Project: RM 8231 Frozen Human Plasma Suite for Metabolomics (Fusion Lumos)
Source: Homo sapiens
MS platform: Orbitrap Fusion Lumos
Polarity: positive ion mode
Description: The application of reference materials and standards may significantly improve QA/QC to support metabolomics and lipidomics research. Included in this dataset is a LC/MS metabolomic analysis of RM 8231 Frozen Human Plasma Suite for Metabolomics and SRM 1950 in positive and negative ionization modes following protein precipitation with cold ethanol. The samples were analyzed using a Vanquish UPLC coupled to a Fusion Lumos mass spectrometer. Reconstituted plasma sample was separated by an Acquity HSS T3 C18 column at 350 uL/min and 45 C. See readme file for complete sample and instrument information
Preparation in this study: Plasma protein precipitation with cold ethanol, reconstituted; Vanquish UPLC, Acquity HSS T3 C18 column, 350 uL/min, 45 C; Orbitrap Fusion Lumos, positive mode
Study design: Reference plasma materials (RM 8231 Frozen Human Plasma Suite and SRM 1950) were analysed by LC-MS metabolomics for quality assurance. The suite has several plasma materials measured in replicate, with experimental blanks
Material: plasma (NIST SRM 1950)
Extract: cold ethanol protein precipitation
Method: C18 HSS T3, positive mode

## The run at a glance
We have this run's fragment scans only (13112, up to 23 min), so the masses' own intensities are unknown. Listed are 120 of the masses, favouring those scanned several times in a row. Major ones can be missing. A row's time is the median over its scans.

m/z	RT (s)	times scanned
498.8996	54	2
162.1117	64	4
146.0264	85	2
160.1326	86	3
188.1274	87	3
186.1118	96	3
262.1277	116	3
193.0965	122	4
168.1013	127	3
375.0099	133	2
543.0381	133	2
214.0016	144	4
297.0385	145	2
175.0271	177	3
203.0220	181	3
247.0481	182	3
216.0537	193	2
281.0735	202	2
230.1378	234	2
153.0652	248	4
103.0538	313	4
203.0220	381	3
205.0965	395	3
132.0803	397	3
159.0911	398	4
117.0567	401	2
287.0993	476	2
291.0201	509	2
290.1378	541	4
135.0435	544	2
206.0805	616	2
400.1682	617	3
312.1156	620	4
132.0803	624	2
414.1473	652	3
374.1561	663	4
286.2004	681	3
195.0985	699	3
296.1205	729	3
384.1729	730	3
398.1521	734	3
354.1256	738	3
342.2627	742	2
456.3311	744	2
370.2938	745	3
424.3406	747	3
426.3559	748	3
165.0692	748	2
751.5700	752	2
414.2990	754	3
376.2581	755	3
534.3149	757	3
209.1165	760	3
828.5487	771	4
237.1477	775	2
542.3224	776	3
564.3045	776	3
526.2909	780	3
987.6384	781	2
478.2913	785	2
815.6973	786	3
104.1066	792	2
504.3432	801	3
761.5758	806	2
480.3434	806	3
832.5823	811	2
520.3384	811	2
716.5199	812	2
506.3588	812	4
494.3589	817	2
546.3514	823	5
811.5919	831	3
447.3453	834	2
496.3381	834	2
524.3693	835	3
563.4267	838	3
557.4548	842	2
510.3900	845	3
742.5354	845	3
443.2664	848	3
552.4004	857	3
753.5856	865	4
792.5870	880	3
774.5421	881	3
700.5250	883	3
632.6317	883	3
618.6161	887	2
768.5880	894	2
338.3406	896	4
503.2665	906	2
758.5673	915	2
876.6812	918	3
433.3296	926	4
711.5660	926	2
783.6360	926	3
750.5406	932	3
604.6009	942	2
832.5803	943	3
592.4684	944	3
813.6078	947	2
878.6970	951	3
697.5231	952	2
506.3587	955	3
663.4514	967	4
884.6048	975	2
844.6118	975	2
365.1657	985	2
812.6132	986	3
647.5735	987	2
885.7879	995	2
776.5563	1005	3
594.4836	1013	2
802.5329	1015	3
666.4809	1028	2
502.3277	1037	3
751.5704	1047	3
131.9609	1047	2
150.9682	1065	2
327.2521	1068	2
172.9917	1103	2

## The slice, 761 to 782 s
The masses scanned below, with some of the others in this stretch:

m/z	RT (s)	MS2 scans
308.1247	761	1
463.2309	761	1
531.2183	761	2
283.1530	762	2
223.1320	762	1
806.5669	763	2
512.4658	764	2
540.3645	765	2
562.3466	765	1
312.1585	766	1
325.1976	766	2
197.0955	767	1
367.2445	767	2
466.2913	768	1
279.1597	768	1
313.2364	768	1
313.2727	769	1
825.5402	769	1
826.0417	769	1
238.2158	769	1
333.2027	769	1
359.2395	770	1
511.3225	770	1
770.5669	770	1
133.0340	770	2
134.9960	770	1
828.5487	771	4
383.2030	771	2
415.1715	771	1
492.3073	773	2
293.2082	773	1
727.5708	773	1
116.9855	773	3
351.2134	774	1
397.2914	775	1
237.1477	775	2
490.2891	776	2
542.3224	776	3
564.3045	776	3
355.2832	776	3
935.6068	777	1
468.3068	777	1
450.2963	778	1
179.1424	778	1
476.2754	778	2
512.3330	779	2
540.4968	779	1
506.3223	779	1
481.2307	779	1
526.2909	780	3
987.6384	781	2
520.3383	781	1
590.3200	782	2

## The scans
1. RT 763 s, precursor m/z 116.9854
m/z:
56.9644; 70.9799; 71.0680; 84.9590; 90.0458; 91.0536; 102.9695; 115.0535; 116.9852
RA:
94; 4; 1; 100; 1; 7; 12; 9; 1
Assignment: Likely inorganic or metal-containing ion. (p = 0.80)

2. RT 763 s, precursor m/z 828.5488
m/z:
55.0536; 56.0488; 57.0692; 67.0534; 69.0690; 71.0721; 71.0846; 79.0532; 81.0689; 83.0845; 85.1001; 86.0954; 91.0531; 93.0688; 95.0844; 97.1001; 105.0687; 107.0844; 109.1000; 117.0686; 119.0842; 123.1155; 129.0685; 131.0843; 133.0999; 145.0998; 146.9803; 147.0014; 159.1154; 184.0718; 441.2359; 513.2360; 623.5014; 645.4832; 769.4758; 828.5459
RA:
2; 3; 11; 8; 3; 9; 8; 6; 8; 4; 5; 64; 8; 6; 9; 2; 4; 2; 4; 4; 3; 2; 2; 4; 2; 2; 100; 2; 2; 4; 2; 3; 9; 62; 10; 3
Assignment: Ion C46H80NNaO8P+, likely [M+Na]+ of C46H80NO8P; structure open. (p = 0.82). Likely class: Glycerophospholipids.
Assigned peaks:
  828.5459 precursor
  645.4832 C43H65O4+
  146.9803 C2H5NaO4P+
  131.0843 C10H11+
  109.1000 C8H13+
  95.0844 C7H11+
  93.0688 C7H9+
  91.0531 C7H7+
  86.0954 C5H12N+
  85.1001 C6H13+
  81.0689 C6H9+
  79.0532 C6H7+
  71.0846 C5H11+
  67.0534 C5H7+
  57.0692 C4H9+

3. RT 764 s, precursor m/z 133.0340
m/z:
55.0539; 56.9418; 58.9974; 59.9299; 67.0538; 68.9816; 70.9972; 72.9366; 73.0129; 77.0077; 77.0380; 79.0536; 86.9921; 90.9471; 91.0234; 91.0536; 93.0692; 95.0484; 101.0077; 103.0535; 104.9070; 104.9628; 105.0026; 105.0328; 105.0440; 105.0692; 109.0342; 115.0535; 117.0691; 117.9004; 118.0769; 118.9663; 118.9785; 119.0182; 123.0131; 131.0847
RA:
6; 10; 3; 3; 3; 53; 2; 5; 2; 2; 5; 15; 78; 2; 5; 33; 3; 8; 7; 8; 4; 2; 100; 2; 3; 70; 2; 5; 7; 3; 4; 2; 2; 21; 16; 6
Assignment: Probably not a sample metabolite as such: magnesium adduct ion, MgC3H9O4+. (p = 0.97)

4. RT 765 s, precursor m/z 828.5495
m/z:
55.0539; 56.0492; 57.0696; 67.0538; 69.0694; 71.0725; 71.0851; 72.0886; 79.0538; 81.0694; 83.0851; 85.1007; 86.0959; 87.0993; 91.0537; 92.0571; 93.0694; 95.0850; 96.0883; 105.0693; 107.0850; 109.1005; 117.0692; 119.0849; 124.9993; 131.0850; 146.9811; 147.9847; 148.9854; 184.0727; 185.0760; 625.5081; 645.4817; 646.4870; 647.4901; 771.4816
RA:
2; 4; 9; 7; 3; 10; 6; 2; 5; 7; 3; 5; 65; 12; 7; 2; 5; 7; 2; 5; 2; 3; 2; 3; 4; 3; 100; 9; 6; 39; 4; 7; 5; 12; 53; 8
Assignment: Ion C46H80NNaO8P+, likely [M+Na]+ of C46H80NO8P; structure open. (p = 0.82). Likely class: Glycerophospholipids.
Assigned peaks:
  146.9811 C2H5NaO4P+
  105.0693 C8H9+
  95.0850 C7H11+
  93.0694 C7H9+
  91.0537 C7H7+
  86.0959 C5H12N+
  85.1007 C6H13+
  81.0694 C6H9+
  79.0538 C6H7+
  71.0851 C5H11+
  67.0538 C5H7+
  57.0696 C4H9+

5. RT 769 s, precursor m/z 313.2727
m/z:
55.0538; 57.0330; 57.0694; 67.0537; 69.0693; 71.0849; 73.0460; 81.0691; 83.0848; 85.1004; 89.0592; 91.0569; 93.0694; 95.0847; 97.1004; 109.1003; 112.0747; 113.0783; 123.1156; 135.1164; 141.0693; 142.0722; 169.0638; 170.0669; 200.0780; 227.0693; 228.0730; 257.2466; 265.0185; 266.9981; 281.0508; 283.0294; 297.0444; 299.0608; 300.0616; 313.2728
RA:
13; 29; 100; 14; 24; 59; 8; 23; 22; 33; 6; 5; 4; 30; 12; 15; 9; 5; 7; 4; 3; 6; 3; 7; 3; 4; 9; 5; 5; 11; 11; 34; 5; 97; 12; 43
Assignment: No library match. No formula scored well. Low-mass fragments fit 123.1156 C9H15+, 112.0747 C6H10NO+, 109.1003 C8H13+, 97.1004 C7H13+, 95.0847 C7H11+, 89.0592 C4H9O2+, 85.1004 C6H13+, 83.0848 C6H11+, 81.0691 C6H9+, 71.0849 C5H11+, 69.0693 C5H9+, 67.0537 C5H7+, 57.0694 C4H9+, 57.0330 C3H5O+, 55.0538 C4H7+.

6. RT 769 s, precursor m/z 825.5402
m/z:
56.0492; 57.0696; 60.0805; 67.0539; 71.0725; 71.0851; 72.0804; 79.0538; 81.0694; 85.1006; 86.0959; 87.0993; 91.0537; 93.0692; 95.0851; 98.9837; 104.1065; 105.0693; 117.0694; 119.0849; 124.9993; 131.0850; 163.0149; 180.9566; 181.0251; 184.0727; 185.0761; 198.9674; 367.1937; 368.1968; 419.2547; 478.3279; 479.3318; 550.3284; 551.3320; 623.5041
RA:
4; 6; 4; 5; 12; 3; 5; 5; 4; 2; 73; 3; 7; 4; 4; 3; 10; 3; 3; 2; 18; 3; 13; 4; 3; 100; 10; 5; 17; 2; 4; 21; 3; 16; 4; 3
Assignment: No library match. No formula scored well. Low-mass fragments fit 104.1065 C5H14NO+, 91.0537 C7H7+, 86.0959 C5H12N+, 57.0696 C4H9+.

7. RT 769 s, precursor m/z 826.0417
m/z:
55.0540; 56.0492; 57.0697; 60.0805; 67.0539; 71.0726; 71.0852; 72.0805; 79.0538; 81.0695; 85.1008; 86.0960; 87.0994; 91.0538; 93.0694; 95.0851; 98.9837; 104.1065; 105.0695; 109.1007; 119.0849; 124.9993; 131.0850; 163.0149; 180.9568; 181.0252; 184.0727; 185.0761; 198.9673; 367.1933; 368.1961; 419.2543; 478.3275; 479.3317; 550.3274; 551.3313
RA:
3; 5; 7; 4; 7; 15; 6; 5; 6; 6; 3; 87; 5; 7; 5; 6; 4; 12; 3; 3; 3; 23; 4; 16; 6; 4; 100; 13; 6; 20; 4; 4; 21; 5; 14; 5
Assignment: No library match. No formula scored well. Low-mass fragments fit 104.1065 C5H14NO+, 95.0851 C7H11+, 91.0538 C7H7+, 86.0960 C5H12N+, 81.0695 C6H9+, 79.0538 C6H7+, 72.0805 C4H10N+, 71.0852 C5H11+, 67.0539 C5H7+, 57.0697 C4H9+.

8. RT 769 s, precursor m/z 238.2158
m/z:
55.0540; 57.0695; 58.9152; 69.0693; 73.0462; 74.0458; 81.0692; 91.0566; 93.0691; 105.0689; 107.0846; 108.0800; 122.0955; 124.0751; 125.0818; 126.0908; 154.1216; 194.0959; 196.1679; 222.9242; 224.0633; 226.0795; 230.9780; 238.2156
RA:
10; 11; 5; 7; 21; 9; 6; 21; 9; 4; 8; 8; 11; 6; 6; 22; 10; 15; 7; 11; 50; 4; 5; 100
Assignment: Tentative composition C15H28NO+.

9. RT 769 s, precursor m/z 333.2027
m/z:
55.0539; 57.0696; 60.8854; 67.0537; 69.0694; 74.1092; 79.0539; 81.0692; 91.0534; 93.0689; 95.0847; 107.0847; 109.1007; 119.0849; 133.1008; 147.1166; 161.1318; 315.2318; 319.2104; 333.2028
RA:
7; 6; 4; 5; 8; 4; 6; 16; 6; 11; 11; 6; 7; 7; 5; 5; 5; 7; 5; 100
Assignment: Tentative composition C18H30NaO4+. This spectrum alone may not be enough to confirm it. (p = 0.67).
Assigned peaks:
  333.2028 precursor
  161.1318 C12H17+
  147.1166 C11H15+
  133.1008 C10H13+
  119.0849 C9H11+
  109.1007 C8H13+
  107.0847 C8H11+
  95.0847 C7H11+
  93.0689 C7H9+
  91.0534 C7H7+
  81.0692 C6H9+
  79.0539 C6H7+
  69.0694 C5H9+
  67.0537 C5H7+
  57.0696 C4H9+
  55.0539 C4H7+

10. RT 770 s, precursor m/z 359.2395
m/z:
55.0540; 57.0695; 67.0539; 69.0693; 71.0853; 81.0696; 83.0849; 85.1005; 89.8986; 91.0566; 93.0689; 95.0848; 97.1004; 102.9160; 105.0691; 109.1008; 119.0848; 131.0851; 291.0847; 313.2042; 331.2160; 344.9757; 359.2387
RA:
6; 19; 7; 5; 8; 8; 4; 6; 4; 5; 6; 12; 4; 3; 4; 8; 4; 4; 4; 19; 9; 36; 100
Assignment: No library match. No formula scored well. Low-mass fragments fit 131.0851 C10H11+, 119.0848 C9H11+, 109.1008 C8H13+, 105.0691 C8H9+, 97.1004 C7H13+, 95.0848 C7H11+, 93.0689 C7H9+, 85.1005 C6H13+, 83.0849 C6H11+, 81.0696 C6H9+, 71.0853 C5H11+, 69.0693 C5H9+, 67.0539 C5H7+, 57.0695 C4H9+, 55.0540 C4H7+.

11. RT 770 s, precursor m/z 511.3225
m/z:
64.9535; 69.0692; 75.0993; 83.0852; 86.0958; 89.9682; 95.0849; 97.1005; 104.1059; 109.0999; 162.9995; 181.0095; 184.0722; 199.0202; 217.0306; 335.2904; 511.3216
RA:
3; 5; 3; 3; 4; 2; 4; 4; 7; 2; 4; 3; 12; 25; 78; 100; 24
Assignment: Tentative composition C26H48NaO8+. (p = 0.65).
Assigned peaks:
  511.3216 precursor
  335.2904 C20H40NaO2+
  217.0306 C6H10NaO7+
  199.0202 C6H8NaO6+
  69.0692 C5H9+

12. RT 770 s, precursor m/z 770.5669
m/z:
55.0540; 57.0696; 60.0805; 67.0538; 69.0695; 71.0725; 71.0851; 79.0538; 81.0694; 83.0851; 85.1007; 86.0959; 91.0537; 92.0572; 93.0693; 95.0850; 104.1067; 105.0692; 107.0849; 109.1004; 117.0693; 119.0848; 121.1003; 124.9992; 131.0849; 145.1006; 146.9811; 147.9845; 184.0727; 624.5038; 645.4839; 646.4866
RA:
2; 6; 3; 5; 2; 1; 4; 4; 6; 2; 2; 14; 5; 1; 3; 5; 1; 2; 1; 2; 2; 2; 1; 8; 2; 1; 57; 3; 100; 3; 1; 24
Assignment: Tentative composition C43H81NO8P+.
Assigned peaks:
  184.0727 C5H15NO4P+
  124.9992 C2H6O4P+
  95.0850 C7H11+
  91.0537 C7H7+
  86.0959 C5H12N+
  81.0694 C6H9+
  71.0851 C5H11+
  67.0538 C5H7+
  57.0696 C4H9+

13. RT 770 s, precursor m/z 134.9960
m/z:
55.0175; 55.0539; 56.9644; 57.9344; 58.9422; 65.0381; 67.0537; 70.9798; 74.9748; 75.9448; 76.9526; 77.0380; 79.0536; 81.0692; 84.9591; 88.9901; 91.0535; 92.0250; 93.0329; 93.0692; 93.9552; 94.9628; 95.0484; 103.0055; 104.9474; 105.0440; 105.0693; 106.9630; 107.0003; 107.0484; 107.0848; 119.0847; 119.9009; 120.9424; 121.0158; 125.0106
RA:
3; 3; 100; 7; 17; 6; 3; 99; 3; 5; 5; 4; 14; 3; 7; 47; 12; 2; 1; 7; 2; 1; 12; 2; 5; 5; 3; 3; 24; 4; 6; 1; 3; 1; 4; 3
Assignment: Probably not a sample metabolite as such: calcium adduct ion, CaC2H7O4+. (p = 0.93)

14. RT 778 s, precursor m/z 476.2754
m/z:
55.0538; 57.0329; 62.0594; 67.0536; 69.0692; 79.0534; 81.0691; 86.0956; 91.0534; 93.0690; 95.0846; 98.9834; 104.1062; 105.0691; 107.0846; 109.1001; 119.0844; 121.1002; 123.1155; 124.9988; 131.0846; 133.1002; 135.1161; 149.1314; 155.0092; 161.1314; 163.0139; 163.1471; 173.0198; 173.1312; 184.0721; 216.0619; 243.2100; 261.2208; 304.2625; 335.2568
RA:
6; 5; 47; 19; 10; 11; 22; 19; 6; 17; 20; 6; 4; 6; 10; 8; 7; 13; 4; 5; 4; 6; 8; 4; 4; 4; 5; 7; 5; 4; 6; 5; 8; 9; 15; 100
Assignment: The ion is C23H43NO7P+. (p = 1.00). Likely class: Glycerophospholipids.
Assigned peaks:
  335.2568 C21H35O3+
  243.2100 C18H27+
  216.0619 C5H15NO6P+
  184.0721 C5H15NO4P+
  173.0198 C3H10O6P+
  163.1471 C12H19+
  163.0139 C5H8O4P+
  161.1314 C12H17+
  155.0092 C3H8O5P+
  149.1314 C11H17+
  135.1161 C10H15+
  133.1002 C10H13+
  131.0846 C10H11+
  124.9988 C2H6O4P+
  123.1155 C9H15+
  121.1002 C9H13+
  119.0844 C9H11+
  109.1001 C8H13+
  107.0846 C8H11+
  105.0691 C8H9+
  98.9834 H4O4P+
  95.0846 C7H11+
  93.0690 C7H9+
  91.0534 C7H7+
  86.0956 C5H12N+
  81.0691 C6H9+
  79.0534 C6H7+
  69.0692 C5H9+
  67.0536 C5H7+
  62.0594 C2H8NO+
  57.0329 C3H5O+
  55.0538 C4H7+

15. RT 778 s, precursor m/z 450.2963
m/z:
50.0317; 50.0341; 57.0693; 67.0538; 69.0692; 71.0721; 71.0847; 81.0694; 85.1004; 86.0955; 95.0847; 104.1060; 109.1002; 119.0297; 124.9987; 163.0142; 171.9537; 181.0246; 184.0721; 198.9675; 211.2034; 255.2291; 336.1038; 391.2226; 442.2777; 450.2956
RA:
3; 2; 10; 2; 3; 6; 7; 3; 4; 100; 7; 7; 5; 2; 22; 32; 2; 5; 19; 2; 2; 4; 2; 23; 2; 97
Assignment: The ion is C22H45NO6P+. (p = 0.98). Likely class: Glycerophospholipids.
Assigned peaks:
  450.2956 precursor
  391.2226 C19H36O6P+ loss of C3H9N
  184.0721 C5H15NO4P+
  181.0246 C5H10O5P+
  163.0142 C5H8O4P+
  124.9987 C2H6O4P+
  109.1002 C8H13+
  104.1060 C5H14NO+
  95.0847 C7H11+
  86.0955 C5H12N+
  71.0847 C5H11+
  57.0693 C4H9+

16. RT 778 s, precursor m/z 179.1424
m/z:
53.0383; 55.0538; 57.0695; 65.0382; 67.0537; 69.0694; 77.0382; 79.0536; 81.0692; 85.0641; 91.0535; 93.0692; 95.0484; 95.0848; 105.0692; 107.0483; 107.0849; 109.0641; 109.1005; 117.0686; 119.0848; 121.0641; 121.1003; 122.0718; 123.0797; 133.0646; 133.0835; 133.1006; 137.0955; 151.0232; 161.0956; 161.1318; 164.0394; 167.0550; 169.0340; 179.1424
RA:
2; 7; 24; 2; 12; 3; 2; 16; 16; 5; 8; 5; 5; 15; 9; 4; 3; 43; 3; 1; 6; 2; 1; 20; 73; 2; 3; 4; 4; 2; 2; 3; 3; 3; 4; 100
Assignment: The ion is C12H19O+. (p = 1.00).
Assigned peaks:
  179.1424 precursor
  137.0955 C9H13O+ loss of C3H6
  133.1006 C10H13+ loss of C2H6O
  123.0797 C8H11O+ loss of C4H8
  122.0718 C8H10O+•
  119.0848 C9H11+ loss of C3H8O
  109.1005 C8H13+ loss of C4H6O
  109.0641 C7H9O+ loss of C5H10
  107.0849 C8H11+ loss of C4H8O
  107.0483 C7H7O+ loss of C5H12
  105.0692 C8H9+ loss of C4H10O
  95.0848 C7H11+ loss of C5H8O
  95.0484 C6H7O+ loss of C6H12
  93.0692 C7H9+ loss of C5H10O
  91.0535 C7H7+ loss of C5H12O
  85.0641 C5H9O+ loss of C7H10
  81.0692 C6H9+ loss of C6H10O
  79.0536 C6H7+
  67.0537 C5H7+
  57.0695 C4H9+
  55.0538 C4H7+

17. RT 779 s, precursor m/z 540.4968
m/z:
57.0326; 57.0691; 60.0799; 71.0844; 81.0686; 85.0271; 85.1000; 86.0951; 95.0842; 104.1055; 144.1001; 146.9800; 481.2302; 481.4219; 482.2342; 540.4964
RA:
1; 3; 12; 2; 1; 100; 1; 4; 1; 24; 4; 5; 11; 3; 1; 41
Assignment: [M+H]+ of CAR 26:0, C33H65NO4 (rule-based lipid annotation).
Assigned peaks:
  540.4964 precursor
  104.1055 C5H14NO+
  86.0951 C5H12N+
  85.0271 C4H5O2+
  60.0799 C3H10N+

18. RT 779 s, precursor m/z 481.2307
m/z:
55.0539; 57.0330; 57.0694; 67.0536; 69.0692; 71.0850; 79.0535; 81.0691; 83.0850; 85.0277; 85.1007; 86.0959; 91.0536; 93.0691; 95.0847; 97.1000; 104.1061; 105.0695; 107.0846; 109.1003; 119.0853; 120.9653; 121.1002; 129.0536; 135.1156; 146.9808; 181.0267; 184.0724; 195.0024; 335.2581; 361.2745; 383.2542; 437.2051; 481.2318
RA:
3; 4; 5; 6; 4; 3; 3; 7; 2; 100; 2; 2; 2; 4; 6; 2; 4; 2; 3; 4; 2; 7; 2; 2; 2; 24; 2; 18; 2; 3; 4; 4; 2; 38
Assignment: The ion is C23H39NaO7P+. This ion alone may not settle the call. (p = 0.98).
Assigned peaks:
  481.2318 precursor
  146.9808 C2H5NaO4P+
  95.0847 C7H11+
  93.0691 C7H9+
  85.0277 C4H5O2+
  81.0691 C6H9+
  69.0692 C5H9+
  67.0536 C5H7+
  57.0694 C4H9+

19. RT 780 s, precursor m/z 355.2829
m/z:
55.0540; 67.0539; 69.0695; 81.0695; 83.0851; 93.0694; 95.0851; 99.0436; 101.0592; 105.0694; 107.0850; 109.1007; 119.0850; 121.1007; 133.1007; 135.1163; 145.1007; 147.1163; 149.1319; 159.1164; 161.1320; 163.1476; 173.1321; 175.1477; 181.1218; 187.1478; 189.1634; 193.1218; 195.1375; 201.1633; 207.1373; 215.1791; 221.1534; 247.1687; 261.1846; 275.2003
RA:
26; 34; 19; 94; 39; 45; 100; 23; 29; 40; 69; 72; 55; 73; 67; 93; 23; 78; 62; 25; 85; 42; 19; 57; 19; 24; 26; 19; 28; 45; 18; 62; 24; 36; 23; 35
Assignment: Ion C21H39O4+, likely [M+H]+ of C21H38O4; structure open. (p = 0.73).
Assigned peaks:
  195.1375 C12H19O2+
  193.1218 C12H17O2+
  189.1634 C14H21+
  187.1478 C14H19+
  181.1218 C11H17O2+
  175.1477 C13H19+
  173.1321 C13H17+
  163.1476 C12H19+
  161.1320 C12H17+
  159.1164 C12H15+
  149.1319 C11H17+
  147.1163 C11H15+
  145.1007 C11H13+
  135.1163 C10H15+
  133.1007 C10H13+
  121.1007 C9H13+
  119.0850 C9H11+
  109.1007 C8H13+
  107.0850 C8H11+
  105.0694 C8H9+
  101.0592 C5H9O2+
  99.0436 C5H7O2+
  95.0851 C7H11+
  93.0694 C7H9+
  83.0851 C6H11+
  81.0695 C6H9+
  69.0695 C5H9+
  67.0539 C5H7+
  55.0540 C4H7+

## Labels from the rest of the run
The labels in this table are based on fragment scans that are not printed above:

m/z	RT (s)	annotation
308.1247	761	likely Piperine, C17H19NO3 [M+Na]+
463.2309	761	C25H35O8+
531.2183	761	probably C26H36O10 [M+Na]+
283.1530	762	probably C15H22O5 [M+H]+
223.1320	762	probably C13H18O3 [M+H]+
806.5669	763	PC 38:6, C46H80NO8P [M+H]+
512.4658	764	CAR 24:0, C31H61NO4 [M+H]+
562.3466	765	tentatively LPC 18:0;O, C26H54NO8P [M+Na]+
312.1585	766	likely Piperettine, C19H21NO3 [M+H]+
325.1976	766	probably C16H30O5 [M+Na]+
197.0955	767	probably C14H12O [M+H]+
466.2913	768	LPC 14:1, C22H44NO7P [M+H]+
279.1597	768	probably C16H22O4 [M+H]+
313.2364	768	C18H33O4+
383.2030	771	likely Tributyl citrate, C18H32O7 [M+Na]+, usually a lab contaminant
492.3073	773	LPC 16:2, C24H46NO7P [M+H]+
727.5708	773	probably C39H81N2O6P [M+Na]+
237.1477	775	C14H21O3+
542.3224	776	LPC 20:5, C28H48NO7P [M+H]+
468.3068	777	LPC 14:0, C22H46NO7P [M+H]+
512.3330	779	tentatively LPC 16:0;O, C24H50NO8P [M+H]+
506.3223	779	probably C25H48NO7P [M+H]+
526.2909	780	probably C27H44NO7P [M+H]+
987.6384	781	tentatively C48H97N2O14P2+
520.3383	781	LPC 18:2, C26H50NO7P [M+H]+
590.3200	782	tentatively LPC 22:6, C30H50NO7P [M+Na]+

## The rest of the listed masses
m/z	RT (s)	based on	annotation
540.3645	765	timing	probably [M+H]+ of the molecule that gives 562.3466 (tentatively LPC 18:0;O)
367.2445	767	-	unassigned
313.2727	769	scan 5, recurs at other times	unassigned (perhaps background, or a peak's tail)
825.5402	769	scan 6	unassigned
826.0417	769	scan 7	unassigned
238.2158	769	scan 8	tentatively C15H28NO+
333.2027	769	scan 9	tentatively C18H30NaO4+
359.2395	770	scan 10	unassigned
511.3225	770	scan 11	tentatively C26H48NaO8+
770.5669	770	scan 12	tentatively C43H81NO8P+
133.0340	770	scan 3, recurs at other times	probably a magnesium adduct ion (perhaps background, or a peak's tail)
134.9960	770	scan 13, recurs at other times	probably a calcium adduct ion (perhaps background, or a peak's tail)
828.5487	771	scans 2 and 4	probably C46H80NO8P [M+Na]+
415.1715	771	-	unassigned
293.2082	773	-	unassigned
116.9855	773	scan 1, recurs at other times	probably an inorganic or metal-containing ion (perhaps background, or a peak's tail)
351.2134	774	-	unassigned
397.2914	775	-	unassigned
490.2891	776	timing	probably [M+Na]+ of the molecule that gives 468.3068 (LPC 14:0)
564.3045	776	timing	probably [M+Na]+ of the molecule that gives 542.3224 (LPC 20:5)
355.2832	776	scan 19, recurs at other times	probably C21H38O4 [M+H]+ (perhaps background, or a peak's tail)
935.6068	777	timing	probably [2M+H]+ of the molecule that gives 468.3068 (LPC 14:0)
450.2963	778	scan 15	C22H45NO6P+
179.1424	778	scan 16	C12H19O+
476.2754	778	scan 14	C23H43NO7P+
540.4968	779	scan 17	CAR 26:0, C33H65NO4 [M+H]+
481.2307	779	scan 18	probably C23H39NaO7P+

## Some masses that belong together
- At 765 s, 2 masses probably come from one molecule, tentatively LPC 18:0;O (C26H54NO8P): 562.3466 [M+Na]+ and 540.3645 [M+H]+.
- At 776 s, 2 masses probably come from one molecule, LPC 20:5 (C28H48NO7P): 542.3224 [M+H]+ and 564.3045 [M+Na]+.
- At 777 s, 3 masses probably come from one molecule, LPC 14:0 (C22H46NO7P): 468.3068 [M+H]+, 490.2891 [M+Na]+ and 935.6068 [2M+H]+.